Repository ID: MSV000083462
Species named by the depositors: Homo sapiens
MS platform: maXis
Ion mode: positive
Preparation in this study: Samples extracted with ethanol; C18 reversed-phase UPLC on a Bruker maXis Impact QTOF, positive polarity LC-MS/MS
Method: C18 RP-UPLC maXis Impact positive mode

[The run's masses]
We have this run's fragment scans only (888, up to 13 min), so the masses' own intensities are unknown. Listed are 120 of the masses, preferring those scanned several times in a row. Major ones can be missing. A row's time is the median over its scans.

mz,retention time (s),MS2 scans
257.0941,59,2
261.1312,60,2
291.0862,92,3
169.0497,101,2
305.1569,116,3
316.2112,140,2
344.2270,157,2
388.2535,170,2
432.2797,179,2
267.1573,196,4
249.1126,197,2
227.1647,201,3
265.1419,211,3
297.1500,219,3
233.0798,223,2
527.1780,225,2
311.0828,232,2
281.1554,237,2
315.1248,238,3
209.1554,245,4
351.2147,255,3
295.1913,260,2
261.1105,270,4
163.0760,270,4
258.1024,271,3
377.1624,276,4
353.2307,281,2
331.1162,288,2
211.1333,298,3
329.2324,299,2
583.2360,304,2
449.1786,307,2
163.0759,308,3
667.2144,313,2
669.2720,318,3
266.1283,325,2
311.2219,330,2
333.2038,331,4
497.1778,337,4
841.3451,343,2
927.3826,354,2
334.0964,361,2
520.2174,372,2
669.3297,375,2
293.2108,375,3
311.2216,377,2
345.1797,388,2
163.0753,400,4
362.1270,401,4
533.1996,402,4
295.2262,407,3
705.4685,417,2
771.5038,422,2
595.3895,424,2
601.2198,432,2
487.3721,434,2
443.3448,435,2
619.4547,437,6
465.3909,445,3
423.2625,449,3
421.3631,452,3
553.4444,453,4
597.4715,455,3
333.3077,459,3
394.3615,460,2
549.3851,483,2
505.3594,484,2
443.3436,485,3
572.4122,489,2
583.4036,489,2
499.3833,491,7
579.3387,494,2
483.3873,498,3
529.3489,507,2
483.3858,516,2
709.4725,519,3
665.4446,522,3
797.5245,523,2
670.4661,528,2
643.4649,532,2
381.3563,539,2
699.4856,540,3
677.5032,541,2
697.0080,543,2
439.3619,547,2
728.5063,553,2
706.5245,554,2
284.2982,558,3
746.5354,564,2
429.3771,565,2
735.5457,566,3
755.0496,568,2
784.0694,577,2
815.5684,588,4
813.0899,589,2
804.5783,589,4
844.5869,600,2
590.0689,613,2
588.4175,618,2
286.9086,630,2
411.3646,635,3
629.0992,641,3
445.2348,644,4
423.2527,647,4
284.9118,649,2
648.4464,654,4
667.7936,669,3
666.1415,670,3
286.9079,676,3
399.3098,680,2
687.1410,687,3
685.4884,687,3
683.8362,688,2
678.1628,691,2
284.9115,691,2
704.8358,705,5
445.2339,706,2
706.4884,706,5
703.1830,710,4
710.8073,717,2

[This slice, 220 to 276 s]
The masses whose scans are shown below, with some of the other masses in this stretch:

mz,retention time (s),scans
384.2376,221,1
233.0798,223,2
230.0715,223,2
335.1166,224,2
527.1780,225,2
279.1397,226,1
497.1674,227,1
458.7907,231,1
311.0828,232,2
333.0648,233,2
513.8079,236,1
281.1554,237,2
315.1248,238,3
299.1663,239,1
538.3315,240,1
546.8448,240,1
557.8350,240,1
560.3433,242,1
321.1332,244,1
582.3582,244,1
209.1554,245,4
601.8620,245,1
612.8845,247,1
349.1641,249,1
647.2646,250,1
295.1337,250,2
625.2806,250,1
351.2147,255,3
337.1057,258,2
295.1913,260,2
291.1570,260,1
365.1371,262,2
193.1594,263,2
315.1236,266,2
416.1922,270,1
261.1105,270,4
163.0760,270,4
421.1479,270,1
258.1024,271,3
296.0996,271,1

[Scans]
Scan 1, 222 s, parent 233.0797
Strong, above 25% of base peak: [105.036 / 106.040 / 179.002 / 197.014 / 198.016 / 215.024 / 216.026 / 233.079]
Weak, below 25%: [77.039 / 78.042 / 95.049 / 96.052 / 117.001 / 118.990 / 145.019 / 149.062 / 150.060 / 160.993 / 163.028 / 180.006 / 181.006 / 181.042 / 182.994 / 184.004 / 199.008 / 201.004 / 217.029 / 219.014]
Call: Composition C11H14NaO4+; not identified further. This ion alone may not settle the call. Much of the strong signal is not assigned to this ion.

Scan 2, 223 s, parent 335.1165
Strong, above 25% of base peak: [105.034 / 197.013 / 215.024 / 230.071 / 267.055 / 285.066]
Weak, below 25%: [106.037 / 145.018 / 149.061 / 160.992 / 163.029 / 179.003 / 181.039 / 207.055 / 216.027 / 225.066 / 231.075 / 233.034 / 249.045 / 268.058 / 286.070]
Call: Reads as metal adduct ion.

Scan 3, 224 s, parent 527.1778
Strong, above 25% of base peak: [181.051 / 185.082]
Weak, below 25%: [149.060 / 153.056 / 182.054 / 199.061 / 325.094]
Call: Tentatively COc1cc(C(=O)OCC2OC(Oc3cc(OC)c(OC)c(OC)c3)C(O)C(O)C2O)cc(OC)c1O or a related isomer (C24H30O13, [M+H]+). Likely class: Tannins.
Possible structures for C24H30O13 [M+H]+ (probability):
- COc1cc(C(=O)OCC2OC(Oc3cc(OC)c(OC)c(OC)c3)C(O)C(O)C2O)cc(OC)c1O: 12%
- COc1cc(OC)c(OC2OC(COC(=O)c3cc(OC)c(O)c(OC)c3)C(O)C(O)C2O)c(OC)c1 (in silico): 4%
- none of these: 84%
Peak formulas, by exact mass:
- 149.060: C9H9O2+
- 153.056: C8H9O3+
- 181.051: C9H9O4+
- 185.082: C9H13O4+
- 199.061: C9H11O5+
- 325.094: C15H17O8+

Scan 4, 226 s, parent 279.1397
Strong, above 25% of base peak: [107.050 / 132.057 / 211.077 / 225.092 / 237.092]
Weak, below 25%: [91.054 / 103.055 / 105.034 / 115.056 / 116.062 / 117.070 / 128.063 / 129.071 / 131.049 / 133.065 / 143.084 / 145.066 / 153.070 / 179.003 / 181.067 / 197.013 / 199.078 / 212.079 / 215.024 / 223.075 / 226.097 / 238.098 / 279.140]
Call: Composition C19H19O2+; not identified further.
Peak formulas, by exact mass:
- 91.054: C7H7+ loss of C12H12O2
- 103.055: C8H7+ loss of C11H12O2
- 105.034: C7H5O+ loss of C12H14O
- 107.050: C7H7O+ loss of C12H12O
- 115.056: C9H7+ loss of C10H12O2
- 117.070: C9H9+ loss of C10H10O2
- 129.071: C10H9+ loss of C9H10O2
- 131.049: C9H7O+ loss of C10H12O
- 133.065: C9H9O+ loss of C10H10O
- 143.084: C11H11+ loss of C8H8O2
- 145.066: C10H9O+ loss of C9H10O
- 153.070: C12H9+ loss of C7H10O2
- 181.067: C13H9O+ loss of C6H10O
- 199.078: C13H11O2+ loss of C6H8
- 211.077: C14H11O2+ loss of C5H8
- 223.075: C15H11O2+ loss of C4H8
- 225.092: C15H13O2+ loss of C4H6
- 237.092: C16H13O2+ loss of C3H6
- 279.140: C19H19O2+ precursor

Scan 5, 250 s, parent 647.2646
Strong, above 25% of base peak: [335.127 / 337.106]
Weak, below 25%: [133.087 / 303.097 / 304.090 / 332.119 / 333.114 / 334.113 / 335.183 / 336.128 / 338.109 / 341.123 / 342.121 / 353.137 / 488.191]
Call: Composition C38H40NaO8+; not identified further.
Possible structures for C19H20O4 [2M+Na]+ (probability):
- O=C1CCc2ccc(O)c(c2)-c2cc(ccc2O)CCC(O)C1: 14%
- O=C1CCCCc2ccc(O)c(c2)-c2cc(ccc2O)CC1O: 5%
- none of these: 81%
Peak formulas, by exact mass:
- 303.097: C18H16NaO3+

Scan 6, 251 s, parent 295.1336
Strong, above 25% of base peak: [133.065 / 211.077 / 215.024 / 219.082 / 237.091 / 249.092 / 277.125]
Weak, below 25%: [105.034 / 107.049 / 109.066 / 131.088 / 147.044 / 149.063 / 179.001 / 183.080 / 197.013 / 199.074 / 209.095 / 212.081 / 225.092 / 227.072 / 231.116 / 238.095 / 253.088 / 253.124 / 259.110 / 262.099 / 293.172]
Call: Likely formula C19H18O3 ([M+H]+, ion C19H19O3+).
Possible structures for C19H18O3 [M+H]+ (probability):
- Oc1ccc2cc1-c1cc(ccc1O)CC(O)C=CC=CC2: 6%
- O=C1C=CCCc2ccc(O)c(c2)-c2cc(ccc2O)CC1: 4%
- O=C1C=CCc2ccc(O)c(c2)-c2cc(ccc2O)CCC1: 3%
- none of these: 87%
Peak formulas, by exact mass:
- 105.034: C7H5O+ loss of C12H14O2
- 107.049: C7H7O+ loss of C12H12O2
- 109.066: C7H9O+ loss of C12H10O2
- 133.065: C9H9O+ loss of C10H10O2
- 147.044: C9H7O2+ loss of C10H12O
- 183.080: C13H11O+ loss of C6H8O2
- 199.074: C13H11O2+ loss of C6H8O
- 209.095: C15H13O+ loss of C4H6O2
- 211.077: C14H11O2+ loss of C5H8O
- 219.082: C16H11O+ loss of C3H8O2
- 225.092: C15H13O2+ loss of C4H6O
- 227.072: C14H11O3+ loss of C5H8
- 231.116: C18H15+ loss of CH2O2 + H2O
- 237.091: C16H13O2+ loss of C3H6O
- 249.092: C17H13O2+ loss of C2H6O
- 253.088: C16H13O3+ loss of C3H6
- 253.124: C17H17O2+ loss of C2H2O
- 259.110: C19H15O+ loss of 2 H2O
- 277.125: C19H17O2+ loss of H2O

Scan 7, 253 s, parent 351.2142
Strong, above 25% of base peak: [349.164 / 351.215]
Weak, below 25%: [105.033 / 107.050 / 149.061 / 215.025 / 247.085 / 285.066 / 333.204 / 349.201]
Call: Tentative composition C18H32NaO5+.

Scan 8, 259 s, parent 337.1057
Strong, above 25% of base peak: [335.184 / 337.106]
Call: Tentative composition C18H18NaO5+. A better scan would help confirm this. Much of the strong signal is not assigned to this ion.

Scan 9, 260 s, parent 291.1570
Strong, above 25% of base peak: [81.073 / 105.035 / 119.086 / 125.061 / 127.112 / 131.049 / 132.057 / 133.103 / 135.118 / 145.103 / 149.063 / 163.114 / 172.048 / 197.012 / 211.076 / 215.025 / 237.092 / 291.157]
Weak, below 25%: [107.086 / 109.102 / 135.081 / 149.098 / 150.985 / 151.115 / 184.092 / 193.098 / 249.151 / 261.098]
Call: Tentative composition C15H24NaO4+. This ion alone may not settle the call.
Peak formulas, by exact mass:
- 105.035: C7H5O+
- 107.086: C8H11+ loss of C7H13NaO4
- 109.102: C8H13+ loss of C7H11NaO4
- 119.086: C9H11+ loss of C6H13NaO4
- 125.061: C7H9O2+ loss of C8H15NaO2
- 127.112: C8H15O+ loss of C7H9NaO3
- 131.049: C9H7O+
- 133.103: C10H13+ loss of C5H11NaO4
- 135.081: C9H11O+ loss of C6H13NaO3
- 135.118: C10H15+ loss of C5H9NaO4
- 145.103: C11H13+
- 163.114: C11H15O+ loss of C4H9NaO3
- 249.151: C15H21O3+
- 291.157: C15H24NaO4+ precursor

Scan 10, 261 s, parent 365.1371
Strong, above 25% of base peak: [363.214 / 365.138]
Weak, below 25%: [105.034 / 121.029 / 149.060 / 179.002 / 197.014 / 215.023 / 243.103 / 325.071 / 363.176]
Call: Tentative composition C20H22NaO5+. A better scan would help confirm this.

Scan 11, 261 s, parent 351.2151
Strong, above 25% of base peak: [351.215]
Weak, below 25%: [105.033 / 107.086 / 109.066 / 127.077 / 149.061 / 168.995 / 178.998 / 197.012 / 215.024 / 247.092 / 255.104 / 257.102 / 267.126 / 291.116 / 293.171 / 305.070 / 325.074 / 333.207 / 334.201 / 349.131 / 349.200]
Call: Tentative composition C20H31O5+. A better scan would help confirm this.

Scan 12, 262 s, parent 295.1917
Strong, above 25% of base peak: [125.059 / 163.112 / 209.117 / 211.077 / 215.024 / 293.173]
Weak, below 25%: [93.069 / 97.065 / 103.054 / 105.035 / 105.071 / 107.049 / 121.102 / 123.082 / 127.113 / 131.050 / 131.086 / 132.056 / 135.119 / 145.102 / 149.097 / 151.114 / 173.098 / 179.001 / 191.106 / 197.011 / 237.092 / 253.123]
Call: Tentative composition C17H27O4+.
Peak formulas, by exact mass:
- 93.069: C7H9+
- 97.065: C6H9O+ loss of C11H18O3
- 103.054: C8H7+ loss of C9H20O4
- 105.035: C7H5O+ loss of C10H22O3
- 105.071: C8H9+ loss of C9H18O4
- 107.049: C7H7O+ loss of C10H20O3
- 121.102: C9H13+ loss of C8H14O4
- 123.082: C8H11O+ loss of C9H16O3
- 125.059: C7H9O2+ loss of C10H18O2
- 127.113: C8H15O+ loss of C9H12O3
- 131.050: C9H7O+
- 131.086: C10H11+ loss of C7H16O4
- 135.119: C10H15+ loss of C7H12O4
- 145.102: C11H13+ loss of C6H14O4
- 149.097: C10H13O+ loss of C7H14O3
- 163.112: C11H15O+ loss of C6H12O3
- 191.106: C12H15O2+ loss of C5H12O2
- 209.117: C12H17O3+ loss of C5H10O

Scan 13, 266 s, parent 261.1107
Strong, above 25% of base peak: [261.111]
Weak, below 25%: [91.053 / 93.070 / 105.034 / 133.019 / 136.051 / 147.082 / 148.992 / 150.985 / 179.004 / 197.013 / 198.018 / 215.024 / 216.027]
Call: Tentative composition C13H18NaO4+. This ion alone may not settle the call.

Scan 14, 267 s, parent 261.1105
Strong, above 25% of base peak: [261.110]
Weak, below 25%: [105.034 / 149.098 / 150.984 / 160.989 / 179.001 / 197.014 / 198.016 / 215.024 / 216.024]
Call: Tentative composition C13H18NaO4+. This ion alone may not settle the call.

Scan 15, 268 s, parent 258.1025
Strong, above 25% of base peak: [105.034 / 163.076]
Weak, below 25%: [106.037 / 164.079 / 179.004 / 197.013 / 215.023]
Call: Probably not a sample metabolite as such: calcium adduct ion, CaC10H20NO4+.

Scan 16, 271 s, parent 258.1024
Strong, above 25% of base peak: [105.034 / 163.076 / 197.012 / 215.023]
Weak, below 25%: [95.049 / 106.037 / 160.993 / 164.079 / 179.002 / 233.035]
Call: Probably not a sample metabolite as such: calcium adduct ion, CaC10H20NO4+.

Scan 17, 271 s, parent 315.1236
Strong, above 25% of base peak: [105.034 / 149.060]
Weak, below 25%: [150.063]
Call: Tentatively Diethylene glycol dibenzoate, O=C(OCCOCCOC(=O)c1ccccc1)c1ccccc1 (C18H18O5, [M+H]+).
Possible structures for C18H18O5 [M+H]+ (probability):
- Diethylene glycol dibenzoate, O=C(OCCOCCOC(=O)c1ccccc1)c1ccccc1: 56%
- none of these: 44%
Peak formulas, by exact mass:
- 105.034: C7H5O+
- 149.060: C9H9O2+ loss of C9H10O3

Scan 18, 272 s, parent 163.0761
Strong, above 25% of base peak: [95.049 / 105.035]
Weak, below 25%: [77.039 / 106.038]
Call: Composition C10H11O2+; not identified further.
Peak formulas, by exact mass:
- 77.039: C6H5+ loss of C4H6O2
- 95.049: C6H7O+ loss of C4H4O
- 105.035: C7H5O+ loss of C3H6O

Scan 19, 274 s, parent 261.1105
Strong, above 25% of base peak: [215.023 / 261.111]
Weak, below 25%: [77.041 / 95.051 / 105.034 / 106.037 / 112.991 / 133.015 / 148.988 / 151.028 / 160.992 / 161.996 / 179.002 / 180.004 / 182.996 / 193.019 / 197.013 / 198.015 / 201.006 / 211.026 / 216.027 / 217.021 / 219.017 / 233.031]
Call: Tentative composition C13H18NaO4+. This ion alone may not settle the call.

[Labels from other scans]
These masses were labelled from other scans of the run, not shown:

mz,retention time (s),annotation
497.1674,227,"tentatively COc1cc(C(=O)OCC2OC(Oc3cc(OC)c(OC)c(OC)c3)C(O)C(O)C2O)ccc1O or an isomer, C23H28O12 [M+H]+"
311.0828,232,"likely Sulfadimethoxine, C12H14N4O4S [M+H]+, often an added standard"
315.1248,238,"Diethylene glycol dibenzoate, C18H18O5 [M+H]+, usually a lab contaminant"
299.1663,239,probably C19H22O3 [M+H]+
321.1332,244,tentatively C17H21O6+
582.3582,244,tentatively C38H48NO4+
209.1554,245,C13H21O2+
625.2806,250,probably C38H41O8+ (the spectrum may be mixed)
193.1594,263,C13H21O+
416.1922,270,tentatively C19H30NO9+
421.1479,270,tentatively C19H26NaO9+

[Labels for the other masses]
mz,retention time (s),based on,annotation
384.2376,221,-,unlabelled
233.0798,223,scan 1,probably C11H14NaO4+ (the spectrum may be mixed)
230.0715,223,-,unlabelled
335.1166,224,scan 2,probably a metal adduct ion
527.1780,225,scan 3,"tentatively COc1cc(C(=O)OCC2OC(Oc3cc(OC)c(OC)c(OC)c3)C(O)C(O)C2O)cc(OC)c1O or an isomer, C24H30O13 [M+H]+"
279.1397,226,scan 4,C19H19O2+
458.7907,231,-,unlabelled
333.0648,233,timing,"probably [M+Na]+ of the molecule that gives 311.0828 (likely Sulfadimethoxine), often an added standard"
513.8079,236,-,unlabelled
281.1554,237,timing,probably [M+H-H2O]+ of the molecule that gives 299.1663 (C19H22O3)
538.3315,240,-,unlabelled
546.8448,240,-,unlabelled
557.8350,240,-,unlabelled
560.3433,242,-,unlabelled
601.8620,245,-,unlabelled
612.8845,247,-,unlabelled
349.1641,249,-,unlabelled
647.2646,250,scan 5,C38H40NaO8+
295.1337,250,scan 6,probably C19H18O3 [M+H]+
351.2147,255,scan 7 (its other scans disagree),tentatively C18H32NaO5+
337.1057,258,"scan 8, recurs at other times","tentatively C18H18NaO5+ (the spectrum may be mixed) (perhaps background, or a peak's tail)"
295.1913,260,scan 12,tentatively C17H27O4+
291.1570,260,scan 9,tentatively C15H24NaO4+
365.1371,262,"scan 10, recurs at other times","tentatively C20H22NaO5+ (perhaps background, or a peak's tail)"
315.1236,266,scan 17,"tentatively Diethylene glycol dibenzoate, C18H18O5 [M+H]+, usually a lab contaminant"
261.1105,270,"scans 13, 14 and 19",tentatively C13H18NaO4+
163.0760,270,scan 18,C10H11O2+
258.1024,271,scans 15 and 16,probably a calcium adduct ion
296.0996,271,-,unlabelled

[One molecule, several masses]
- At 232 s, 2 masses probably come from one molecule, likely Sulfadimethoxine (C12H14N4O4S), often an added standard: 311.0828 [M+H]+ and 333.0648 [M+Na]+.
- At 239 s, 2 masses probably come from one molecule, C19H22O3: 299.1663 [M+H]+ and 281.1554 [M+H-H2O]+.